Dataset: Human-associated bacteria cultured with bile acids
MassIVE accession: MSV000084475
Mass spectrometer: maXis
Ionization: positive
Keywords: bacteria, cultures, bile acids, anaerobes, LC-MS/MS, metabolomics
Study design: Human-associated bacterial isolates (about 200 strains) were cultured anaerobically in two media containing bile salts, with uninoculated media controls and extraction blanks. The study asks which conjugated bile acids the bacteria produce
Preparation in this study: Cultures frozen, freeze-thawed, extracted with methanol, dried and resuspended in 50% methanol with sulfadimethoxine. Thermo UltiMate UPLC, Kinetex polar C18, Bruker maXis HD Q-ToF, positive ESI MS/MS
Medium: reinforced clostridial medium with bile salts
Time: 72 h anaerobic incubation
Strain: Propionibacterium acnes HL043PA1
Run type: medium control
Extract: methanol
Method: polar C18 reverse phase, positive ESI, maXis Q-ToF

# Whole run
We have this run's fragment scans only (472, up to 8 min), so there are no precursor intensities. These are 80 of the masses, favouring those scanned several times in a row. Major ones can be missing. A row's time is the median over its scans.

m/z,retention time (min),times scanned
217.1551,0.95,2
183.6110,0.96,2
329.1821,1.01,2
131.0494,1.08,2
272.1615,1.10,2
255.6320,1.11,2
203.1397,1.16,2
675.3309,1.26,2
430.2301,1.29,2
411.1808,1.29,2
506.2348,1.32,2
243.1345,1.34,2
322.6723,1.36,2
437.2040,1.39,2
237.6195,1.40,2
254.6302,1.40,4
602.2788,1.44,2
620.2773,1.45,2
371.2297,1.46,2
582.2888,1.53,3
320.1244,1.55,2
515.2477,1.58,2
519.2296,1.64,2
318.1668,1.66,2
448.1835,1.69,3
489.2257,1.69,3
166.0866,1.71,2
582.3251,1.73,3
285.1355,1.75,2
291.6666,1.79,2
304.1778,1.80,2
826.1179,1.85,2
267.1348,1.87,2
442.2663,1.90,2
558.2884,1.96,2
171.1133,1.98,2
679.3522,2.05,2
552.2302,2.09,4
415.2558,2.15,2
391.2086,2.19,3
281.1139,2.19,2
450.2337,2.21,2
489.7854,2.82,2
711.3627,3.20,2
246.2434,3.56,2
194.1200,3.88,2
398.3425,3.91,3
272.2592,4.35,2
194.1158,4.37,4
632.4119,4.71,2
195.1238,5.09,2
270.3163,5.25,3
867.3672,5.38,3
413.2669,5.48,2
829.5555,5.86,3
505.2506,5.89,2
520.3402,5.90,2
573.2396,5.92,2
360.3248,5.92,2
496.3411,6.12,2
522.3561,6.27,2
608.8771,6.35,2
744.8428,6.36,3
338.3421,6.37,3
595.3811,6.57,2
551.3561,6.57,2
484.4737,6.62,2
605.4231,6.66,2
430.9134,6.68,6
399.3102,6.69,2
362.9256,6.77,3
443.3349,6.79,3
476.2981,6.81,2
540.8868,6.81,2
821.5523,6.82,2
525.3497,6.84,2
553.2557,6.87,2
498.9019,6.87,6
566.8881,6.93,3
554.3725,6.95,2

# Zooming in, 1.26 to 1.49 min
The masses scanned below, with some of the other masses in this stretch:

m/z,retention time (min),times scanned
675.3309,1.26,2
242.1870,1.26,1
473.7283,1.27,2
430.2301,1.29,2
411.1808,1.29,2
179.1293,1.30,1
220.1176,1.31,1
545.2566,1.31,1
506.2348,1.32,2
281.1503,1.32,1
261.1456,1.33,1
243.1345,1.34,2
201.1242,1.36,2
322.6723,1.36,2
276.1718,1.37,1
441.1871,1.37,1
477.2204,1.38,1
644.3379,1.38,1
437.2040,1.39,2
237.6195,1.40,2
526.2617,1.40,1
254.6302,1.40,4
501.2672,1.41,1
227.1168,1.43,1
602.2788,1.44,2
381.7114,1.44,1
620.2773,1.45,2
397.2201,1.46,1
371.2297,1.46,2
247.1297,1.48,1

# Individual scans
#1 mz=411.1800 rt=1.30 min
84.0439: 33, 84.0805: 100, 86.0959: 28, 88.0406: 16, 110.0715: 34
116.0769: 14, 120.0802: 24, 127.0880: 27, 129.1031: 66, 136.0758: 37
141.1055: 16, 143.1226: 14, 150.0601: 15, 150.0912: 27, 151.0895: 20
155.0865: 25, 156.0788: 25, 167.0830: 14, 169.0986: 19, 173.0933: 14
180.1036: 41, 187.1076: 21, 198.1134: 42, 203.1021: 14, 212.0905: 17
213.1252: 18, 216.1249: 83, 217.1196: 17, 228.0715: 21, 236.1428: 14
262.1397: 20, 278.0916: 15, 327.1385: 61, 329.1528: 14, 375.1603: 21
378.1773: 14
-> C16H31N2O8S+; most likely C16H30N2O8S as [M+H]+. No structure assigned. A better scan would help confirm this. Confidence 0.80.
Fragment ions: 375.1603 C16H27N2O6S+ (2 H2O lost); 329.1528 C15H25N2O4S+; 327.1385 C15H23N2O4S+; 228.0715 C6H14NO8+; 216.1249 C13H16N2O+•; 212.0905 C10H14NO4+; 203.1021 C8H15N2O4+; 198.1134 C10H16NO3+; 187.1076 C8H15N2O3+; 151.0895 C5H15N2OS+; 150.0912 C9H12NO+; 136.0758 C8H10NO+; 129.1031 C6H13N2O+; 120.0802 C8H10N+; 86.0959 C5H12N+; 84.0805 C5H10N+; 84.0439 C4H6NO+
Chance of each structure for C16H30N2O8S [M+H]+: CSCCC(NC(=O)C(NCC(=O)C(O)C(O)C(O)CO)C(C)C)C(=O)O (in silico): 0.07; CSCCC(NC(=O)C(NCC1(O)OCC(O)C(O)C1O)C(C)C)C(=O)O (in silico): 0.03; none of these: 0.90

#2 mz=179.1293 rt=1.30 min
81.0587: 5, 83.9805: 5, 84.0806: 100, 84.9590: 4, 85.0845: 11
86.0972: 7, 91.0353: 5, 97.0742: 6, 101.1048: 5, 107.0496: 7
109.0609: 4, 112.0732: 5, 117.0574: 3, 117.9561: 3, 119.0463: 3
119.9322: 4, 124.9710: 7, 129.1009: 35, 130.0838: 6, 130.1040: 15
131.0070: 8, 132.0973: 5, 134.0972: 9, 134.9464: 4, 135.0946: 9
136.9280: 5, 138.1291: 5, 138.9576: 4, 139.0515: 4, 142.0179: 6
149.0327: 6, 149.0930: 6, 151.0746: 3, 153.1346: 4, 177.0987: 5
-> Small ions: 134.0972 C9H12N+, 107.0496 C7H7O+, 86.0972 C5H12N+, 84.0806 C5H10N+. Possible markers: 84.0806 (lysine or pipecolate immonium).

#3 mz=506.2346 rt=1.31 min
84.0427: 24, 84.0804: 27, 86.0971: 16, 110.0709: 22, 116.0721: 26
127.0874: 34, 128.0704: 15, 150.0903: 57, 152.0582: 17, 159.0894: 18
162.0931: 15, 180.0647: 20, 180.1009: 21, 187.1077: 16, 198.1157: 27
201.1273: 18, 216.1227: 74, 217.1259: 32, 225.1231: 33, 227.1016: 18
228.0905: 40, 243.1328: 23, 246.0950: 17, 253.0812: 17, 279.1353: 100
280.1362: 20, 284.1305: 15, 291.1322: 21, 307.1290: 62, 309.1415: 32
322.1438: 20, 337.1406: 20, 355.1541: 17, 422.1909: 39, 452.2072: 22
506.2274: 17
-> C21H36N3O11+; most likely C21H35N3O11 as [M+H]+. No structure assigned. Confidence 0.71.
Fragment ions: 422.1909 C20H28N3O7+; 355.1541 C19H21N3O4+•; 279.1353 C14H19N2O4+; 253.0812 C11H13N2O5+; 243.1328 C11H19N2O4+; 228.0905 C13H12N2O2+•; 227.1016 C10H15N2O4+; 225.1231 C11H17N2O3+; 216.1227 C10H18NO4+; 201.1273 C14H17O+; 198.1157 C13H14N2+•; 187.1077 C8H15N2O3+; 180.1009 C10H14NO2+; 180.0647 C9H10NO3+; 152.0582 C7H8N2O2+•; 128.0704 C6H10NO2+; 127.0874 C6H11N2O+; 110.0709 C5H8N3+; 86.0971 C5H12N+; 84.0804 C5H10N+
Chance of each structure for C21H35N3O11 [M+H]+: CC(C)C(NCC(=O)C(O)C(O)C(O)CO)C(=O)NC(CCC(=O)O)C(=O)N1CCCC1C(=O)O (in silico): 0.13; none of these: 0.87

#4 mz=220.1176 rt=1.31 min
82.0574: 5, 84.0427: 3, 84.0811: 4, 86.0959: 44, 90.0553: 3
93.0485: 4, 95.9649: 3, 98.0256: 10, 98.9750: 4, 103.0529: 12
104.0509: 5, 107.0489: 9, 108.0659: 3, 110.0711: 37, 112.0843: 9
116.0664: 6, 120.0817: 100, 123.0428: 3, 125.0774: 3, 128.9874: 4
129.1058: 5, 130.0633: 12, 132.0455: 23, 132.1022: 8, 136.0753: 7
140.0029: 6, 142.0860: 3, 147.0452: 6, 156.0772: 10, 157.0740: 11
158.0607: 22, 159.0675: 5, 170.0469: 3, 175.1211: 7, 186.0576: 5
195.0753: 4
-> Ion formula C9H18NO5+; adduct and structure open. A better scan would help confirm this. Confidence 0.94.
Fragment ions: 136.0753 C8H10NO+; 132.1022 C6H14NO2+ (C3H4O3 lost); 120.0817 C8H10N+; 107.0489 C7H7O+; 86.0959 C5H12N+; 84.0811 C5H10N+

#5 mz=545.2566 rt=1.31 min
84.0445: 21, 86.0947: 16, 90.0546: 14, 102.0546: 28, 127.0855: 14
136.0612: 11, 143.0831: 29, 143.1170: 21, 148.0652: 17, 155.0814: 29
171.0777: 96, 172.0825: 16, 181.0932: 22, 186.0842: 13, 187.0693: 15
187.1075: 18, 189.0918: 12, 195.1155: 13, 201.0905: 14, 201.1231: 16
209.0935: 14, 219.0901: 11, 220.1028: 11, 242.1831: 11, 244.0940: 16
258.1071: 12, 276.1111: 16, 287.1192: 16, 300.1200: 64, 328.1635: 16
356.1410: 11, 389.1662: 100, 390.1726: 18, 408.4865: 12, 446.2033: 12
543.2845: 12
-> Small ions: 102.0546 C4H8NO2+, 90.0546 C3H8NO2+, 84.0445 C4H6NO+. Possible markers: 84.0445 (glutamate or glutamine fragment).

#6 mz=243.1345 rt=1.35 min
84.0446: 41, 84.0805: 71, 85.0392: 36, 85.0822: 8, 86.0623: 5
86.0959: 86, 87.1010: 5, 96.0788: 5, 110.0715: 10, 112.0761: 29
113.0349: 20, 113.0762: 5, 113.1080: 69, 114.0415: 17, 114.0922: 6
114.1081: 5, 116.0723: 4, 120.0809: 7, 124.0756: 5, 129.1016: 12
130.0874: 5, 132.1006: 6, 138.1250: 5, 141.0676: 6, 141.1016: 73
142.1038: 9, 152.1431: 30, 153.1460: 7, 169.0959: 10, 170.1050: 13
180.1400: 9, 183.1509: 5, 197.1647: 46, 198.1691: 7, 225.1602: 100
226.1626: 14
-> C11H19N2O4+; most likely C11H18N2O4 as [M+H]+. No structure assigned. Confidence 0.89.
Fragment ions: 152.1431 C10H18N+ (CHNO4 lost); 141.1016 C7H13N2O+; 129.1016 C6H13N2O+; 124.0756 C7H10NO+; 120.0809 C8H10N+; 114.0922 C6H12NO+; 113.1080 C6H13N2+; 113.0349 C4H5N2O2+; 112.0761 C6H10NO+; 86.0959 C5H12N+; 85.0392 C3H5N2O+; 84.0805 C5H10N+; 84.0446 C4H6NO+

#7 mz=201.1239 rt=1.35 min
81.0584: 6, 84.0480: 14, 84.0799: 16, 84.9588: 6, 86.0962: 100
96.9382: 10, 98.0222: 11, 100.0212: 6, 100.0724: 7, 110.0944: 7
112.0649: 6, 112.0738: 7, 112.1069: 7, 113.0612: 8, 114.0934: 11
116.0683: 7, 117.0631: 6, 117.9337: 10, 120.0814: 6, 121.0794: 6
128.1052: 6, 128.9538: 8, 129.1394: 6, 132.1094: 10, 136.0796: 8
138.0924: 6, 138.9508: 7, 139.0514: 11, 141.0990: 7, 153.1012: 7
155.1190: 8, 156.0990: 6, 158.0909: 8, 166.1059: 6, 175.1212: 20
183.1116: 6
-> Best ion formula, uncertain: C9H17N2O3+. Confidence 0.84.
Fragment ions: 153.1012 C8H13N2O+ (CH4O2 lost); 129.1394 C7H17N2+ (C2O3 lost); 120.0814 C8H10N+; 86.0962 C5H12N+; 84.0799 C5H10N+

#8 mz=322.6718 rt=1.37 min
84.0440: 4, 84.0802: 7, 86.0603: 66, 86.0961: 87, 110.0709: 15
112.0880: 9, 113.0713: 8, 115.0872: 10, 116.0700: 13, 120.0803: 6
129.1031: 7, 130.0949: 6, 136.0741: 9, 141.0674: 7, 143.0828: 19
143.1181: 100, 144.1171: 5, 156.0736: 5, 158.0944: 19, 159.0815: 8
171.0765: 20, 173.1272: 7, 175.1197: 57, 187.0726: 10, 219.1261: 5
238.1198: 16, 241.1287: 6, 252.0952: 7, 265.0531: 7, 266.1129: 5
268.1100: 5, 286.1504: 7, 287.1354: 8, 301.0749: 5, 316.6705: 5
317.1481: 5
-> Small ions: 120.0803 C8H10N+, 116.0700 C5H10NO2+, 115.0872 C5H11N2O+, 113.0713 C5H9N2O+, 110.0709 C5H8N3+, 86.0961 C5H12N+, 86.0603 C4H8NO+, 84.0802 C5H10N+. Possible markers: 86.0961 (leucine or isoleucine immonium).

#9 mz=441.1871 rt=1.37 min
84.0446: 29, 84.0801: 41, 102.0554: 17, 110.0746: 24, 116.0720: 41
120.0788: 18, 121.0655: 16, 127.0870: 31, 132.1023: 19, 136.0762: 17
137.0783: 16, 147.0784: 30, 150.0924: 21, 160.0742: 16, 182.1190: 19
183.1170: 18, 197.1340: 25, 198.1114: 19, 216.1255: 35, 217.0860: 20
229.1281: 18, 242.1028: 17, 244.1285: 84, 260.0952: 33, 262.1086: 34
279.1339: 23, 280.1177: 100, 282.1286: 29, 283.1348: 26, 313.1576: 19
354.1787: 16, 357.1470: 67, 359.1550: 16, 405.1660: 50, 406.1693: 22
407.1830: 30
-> C20H29N2O9+; most likely C20H28N2O9 as [M+H]+. No structure assigned. A better scan would help confirm this. Confidence 0.87.
Fragment ions: 405.1660 C20H25N2O7+ (2 H2O lost); 354.1787 C17H26N2O6+•; 280.1177 C14H18NO5+; 279.1339 C14H19N2O4+; 262.1086 C14H16NO4+; 260.0952 C17H12N2O+•; 242.1028 C11H16NO5+; 217.0860 C13H13O3+; 216.1255 C13H16N2O+•; 198.1114 C10H16NO3+; 183.1170 C14H15+; 136.0762 C8H10NO+; 132.1023 C6H14NO2+; 127.0870 C6H11N2O+; 121.0655 C8H9O+; 102.0554 C4H8NO2+; 84.0801 C5H10N+; 84.0446 C4H6NO+
Chance of each structure for C20H28N2O9 [M+H]+: O=C(CNC(Cc1ccc(O)cc1)C(=O)N1CCCC1C(=O)O)C(O)C(O)C(O)CO (in silico): 0.06; O=C(O)C1CCCN1C(=O)C(Cc1ccc(O)cc1)NCC1(O)OC(CO)C(O)C1O (in silico): 0.05; none of these: 0.89

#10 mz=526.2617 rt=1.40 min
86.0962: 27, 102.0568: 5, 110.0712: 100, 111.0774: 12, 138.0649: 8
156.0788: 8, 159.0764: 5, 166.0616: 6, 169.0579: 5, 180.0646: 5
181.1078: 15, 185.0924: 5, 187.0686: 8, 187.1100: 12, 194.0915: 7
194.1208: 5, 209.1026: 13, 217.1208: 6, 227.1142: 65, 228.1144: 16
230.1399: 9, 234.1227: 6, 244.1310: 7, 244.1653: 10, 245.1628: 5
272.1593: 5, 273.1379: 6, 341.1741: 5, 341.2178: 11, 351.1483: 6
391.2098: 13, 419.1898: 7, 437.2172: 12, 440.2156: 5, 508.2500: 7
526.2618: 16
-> Tentatively CC(C)CC(NC(=O)CNC(=O)C(N)CCC(=O)O)C(=O)NC(Cc1cnc[nH]1)C(=O)NC(C)C(=O)O or a related isomer (C22H35N7O8, [M+H]+). Confidence 0.50. Likely class: Polypeptides.
Fragment ions: 526.2618 precursor; 508.2500 C22H34N7O7+ (H2O lost); 440.2156 C19H30N5O7+ (C3H6N2O lost); 419.1898 C15H27N6O8+; 391.2098 C18H27N6O4+; 273.1379 C19H17N2+; 244.1653 C11H22N3O3+; 244.1310 C11H14N7+; 234.1227 C12H16N3O2+; 227.1142 C9H15N4O3+; 194.0915 C9H12N3O2+; 187.1100 C11H13N3+•; 185.0924 C8H13N2O3+; 180.0646 C9H10NO3+; 166.0616 C7H8N3O2+; 159.0764 C6H11N2O3+; 110.0712 C5H8N3+; 86.0962 C5H12N+
Chance of each structure for C22H35N7O8 [M+H]+: CC(C)CC(NC(=O)CNC(=O)C(N)CCC(=O)O)C(=O)NC(Cc1cnc[nH]1)C(=O)NC(C)C(=O)O: 0.13; none of these: 0.87

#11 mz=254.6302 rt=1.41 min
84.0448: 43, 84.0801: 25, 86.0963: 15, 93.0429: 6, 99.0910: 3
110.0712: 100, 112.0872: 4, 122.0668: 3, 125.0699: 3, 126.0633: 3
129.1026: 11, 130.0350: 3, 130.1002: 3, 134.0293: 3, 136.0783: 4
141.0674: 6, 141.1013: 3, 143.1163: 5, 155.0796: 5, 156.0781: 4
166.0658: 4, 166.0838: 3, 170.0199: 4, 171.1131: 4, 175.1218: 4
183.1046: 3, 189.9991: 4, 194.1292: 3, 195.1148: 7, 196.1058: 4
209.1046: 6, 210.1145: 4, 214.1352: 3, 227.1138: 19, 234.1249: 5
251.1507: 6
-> Unassigned.

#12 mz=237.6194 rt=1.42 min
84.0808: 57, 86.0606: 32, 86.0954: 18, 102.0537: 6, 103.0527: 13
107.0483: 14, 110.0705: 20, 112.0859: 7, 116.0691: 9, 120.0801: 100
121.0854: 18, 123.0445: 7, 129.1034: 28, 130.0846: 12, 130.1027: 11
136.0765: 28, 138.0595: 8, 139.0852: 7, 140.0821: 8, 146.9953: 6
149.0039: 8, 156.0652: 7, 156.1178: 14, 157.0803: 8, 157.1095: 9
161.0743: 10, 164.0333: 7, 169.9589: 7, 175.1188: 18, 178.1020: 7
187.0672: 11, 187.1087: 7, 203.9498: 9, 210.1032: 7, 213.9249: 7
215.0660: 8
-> Unassigned.

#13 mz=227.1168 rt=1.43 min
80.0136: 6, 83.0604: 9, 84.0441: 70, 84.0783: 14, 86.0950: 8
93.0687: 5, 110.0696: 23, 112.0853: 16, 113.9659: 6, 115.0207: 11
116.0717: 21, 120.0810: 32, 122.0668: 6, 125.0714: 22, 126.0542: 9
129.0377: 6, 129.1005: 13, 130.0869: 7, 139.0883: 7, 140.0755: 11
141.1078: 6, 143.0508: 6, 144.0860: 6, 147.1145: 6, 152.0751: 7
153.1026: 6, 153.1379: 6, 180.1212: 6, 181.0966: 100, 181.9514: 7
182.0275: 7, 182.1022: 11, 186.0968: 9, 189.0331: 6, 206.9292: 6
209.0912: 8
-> Small ions: 153.1379 C9H17N2+, 153.1026 C8H13N2O+, 125.0714 C6H9N2O+, 120.0810 C8H10N+, 84.0441 C4H6NO+, 83.0604 C4H7N2+, 80.0136 C4H2NO+. Possible markers: 120.0810 (phenylalanine immonium), 84.0441 (glutamate or glutamine fragment).

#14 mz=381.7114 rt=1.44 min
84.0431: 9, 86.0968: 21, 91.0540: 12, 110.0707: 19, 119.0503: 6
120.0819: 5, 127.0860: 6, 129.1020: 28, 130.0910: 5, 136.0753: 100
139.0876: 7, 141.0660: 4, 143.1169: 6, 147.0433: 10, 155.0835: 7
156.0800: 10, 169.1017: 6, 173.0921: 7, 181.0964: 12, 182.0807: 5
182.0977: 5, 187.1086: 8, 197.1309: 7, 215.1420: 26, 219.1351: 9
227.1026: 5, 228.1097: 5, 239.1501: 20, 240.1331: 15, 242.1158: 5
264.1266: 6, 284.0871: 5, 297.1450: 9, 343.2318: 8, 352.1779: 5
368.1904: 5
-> Small ions: 169.1017 C13H13+, 156.0800 C11H10N+, 110.0707 C5H8N3+, 91.0540 C7H7+, 86.0968 C5H12N+. Possible markers: 110.0707 (histidine immonium), 86.0968 (leucine or isoleucine immonium).

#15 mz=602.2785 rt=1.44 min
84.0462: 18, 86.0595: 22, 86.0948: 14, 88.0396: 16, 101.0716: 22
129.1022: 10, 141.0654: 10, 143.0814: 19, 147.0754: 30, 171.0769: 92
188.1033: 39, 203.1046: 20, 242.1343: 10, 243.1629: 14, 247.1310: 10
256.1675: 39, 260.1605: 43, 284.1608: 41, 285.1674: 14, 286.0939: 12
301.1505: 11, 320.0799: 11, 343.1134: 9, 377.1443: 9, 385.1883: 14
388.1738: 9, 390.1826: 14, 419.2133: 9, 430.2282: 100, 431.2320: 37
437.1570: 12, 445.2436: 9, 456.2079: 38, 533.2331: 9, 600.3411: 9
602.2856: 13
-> C24H40N7O11+; most likely C24H39N7O11 as [M+H]+. No structure assigned. A better scan would help confirm this. Confidence 0.89.
Fragment ions: 456.2079 C19H30N5O8+; 437.1570 C20H25N2O9+; 419.2133 C17H31N4O8+; 343.1134 C14H19N2O8+; 286.0939 C13H12N5O3+; 285.1674 C11H21N6O3+; 247.1310 C11H15N6O+; 243.1629 C16H21NO+•; 242.1343 C7H20N3O6+; 203.1046 C9H11N6+; 188.1033 C7H14N3O3+; 171.0769 C7H11N2O3+; 143.0814 C6H11N2O2+; 141.0654 C6H9N2O2+; 129.1022 C6H13N2O+; 101.0716 C4H9N2O+; 88.0396 C3H6NO2+; 86.0595 C4H8NO+

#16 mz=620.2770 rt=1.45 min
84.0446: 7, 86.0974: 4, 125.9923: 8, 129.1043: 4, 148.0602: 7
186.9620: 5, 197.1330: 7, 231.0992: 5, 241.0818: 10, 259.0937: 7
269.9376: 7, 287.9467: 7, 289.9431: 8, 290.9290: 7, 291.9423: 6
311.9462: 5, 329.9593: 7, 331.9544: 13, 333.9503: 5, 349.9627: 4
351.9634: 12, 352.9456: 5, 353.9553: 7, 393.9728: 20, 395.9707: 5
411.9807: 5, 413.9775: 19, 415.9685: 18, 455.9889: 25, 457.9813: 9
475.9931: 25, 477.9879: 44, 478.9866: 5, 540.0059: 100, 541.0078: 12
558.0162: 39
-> Ion formula C25H42N5O13+; adduct and structure open. A better scan would help confirm this. Much of the strong signal is not assigned to this ion.

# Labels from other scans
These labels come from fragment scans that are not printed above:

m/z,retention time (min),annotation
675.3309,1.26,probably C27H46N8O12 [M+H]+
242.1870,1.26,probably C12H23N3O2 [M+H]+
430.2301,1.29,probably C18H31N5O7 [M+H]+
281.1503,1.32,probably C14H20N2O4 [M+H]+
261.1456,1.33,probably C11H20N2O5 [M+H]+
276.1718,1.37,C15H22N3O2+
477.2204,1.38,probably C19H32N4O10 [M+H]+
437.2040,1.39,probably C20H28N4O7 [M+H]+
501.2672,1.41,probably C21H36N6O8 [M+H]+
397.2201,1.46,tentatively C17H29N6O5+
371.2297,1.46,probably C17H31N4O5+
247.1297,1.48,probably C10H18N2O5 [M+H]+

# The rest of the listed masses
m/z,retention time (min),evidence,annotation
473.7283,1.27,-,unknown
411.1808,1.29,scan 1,probably C16H30N2O8S [M+H]+
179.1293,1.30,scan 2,unknown
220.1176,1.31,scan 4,probably C9H18NO5+
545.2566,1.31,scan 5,unknown
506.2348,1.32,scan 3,probably C21H35N3O11 [M+H]+
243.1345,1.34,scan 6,probably C11H18N2O4 [M+H]+
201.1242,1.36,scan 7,tentatively C9H17N2O3+
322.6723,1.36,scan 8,unknown
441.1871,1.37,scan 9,probably C20H28N2O9 [M+H]+
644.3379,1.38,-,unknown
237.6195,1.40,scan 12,unknown
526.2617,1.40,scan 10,"tentatively CC(C)CC(NC(=O)CNC(=O)C(N)CCC(=O)O)C(=O)NC(Cc1cnc[nH]1)C(=O)NC(C)C(=O)O or an isomer, C22H35N7O8 [M+H]+"
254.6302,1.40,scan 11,unknown
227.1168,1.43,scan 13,unknown
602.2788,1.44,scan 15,probably C24H39N7O11 [M+H]+
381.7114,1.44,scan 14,unknown
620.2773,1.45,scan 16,probably C25H42N5O13+ (the spectrum may be mixed)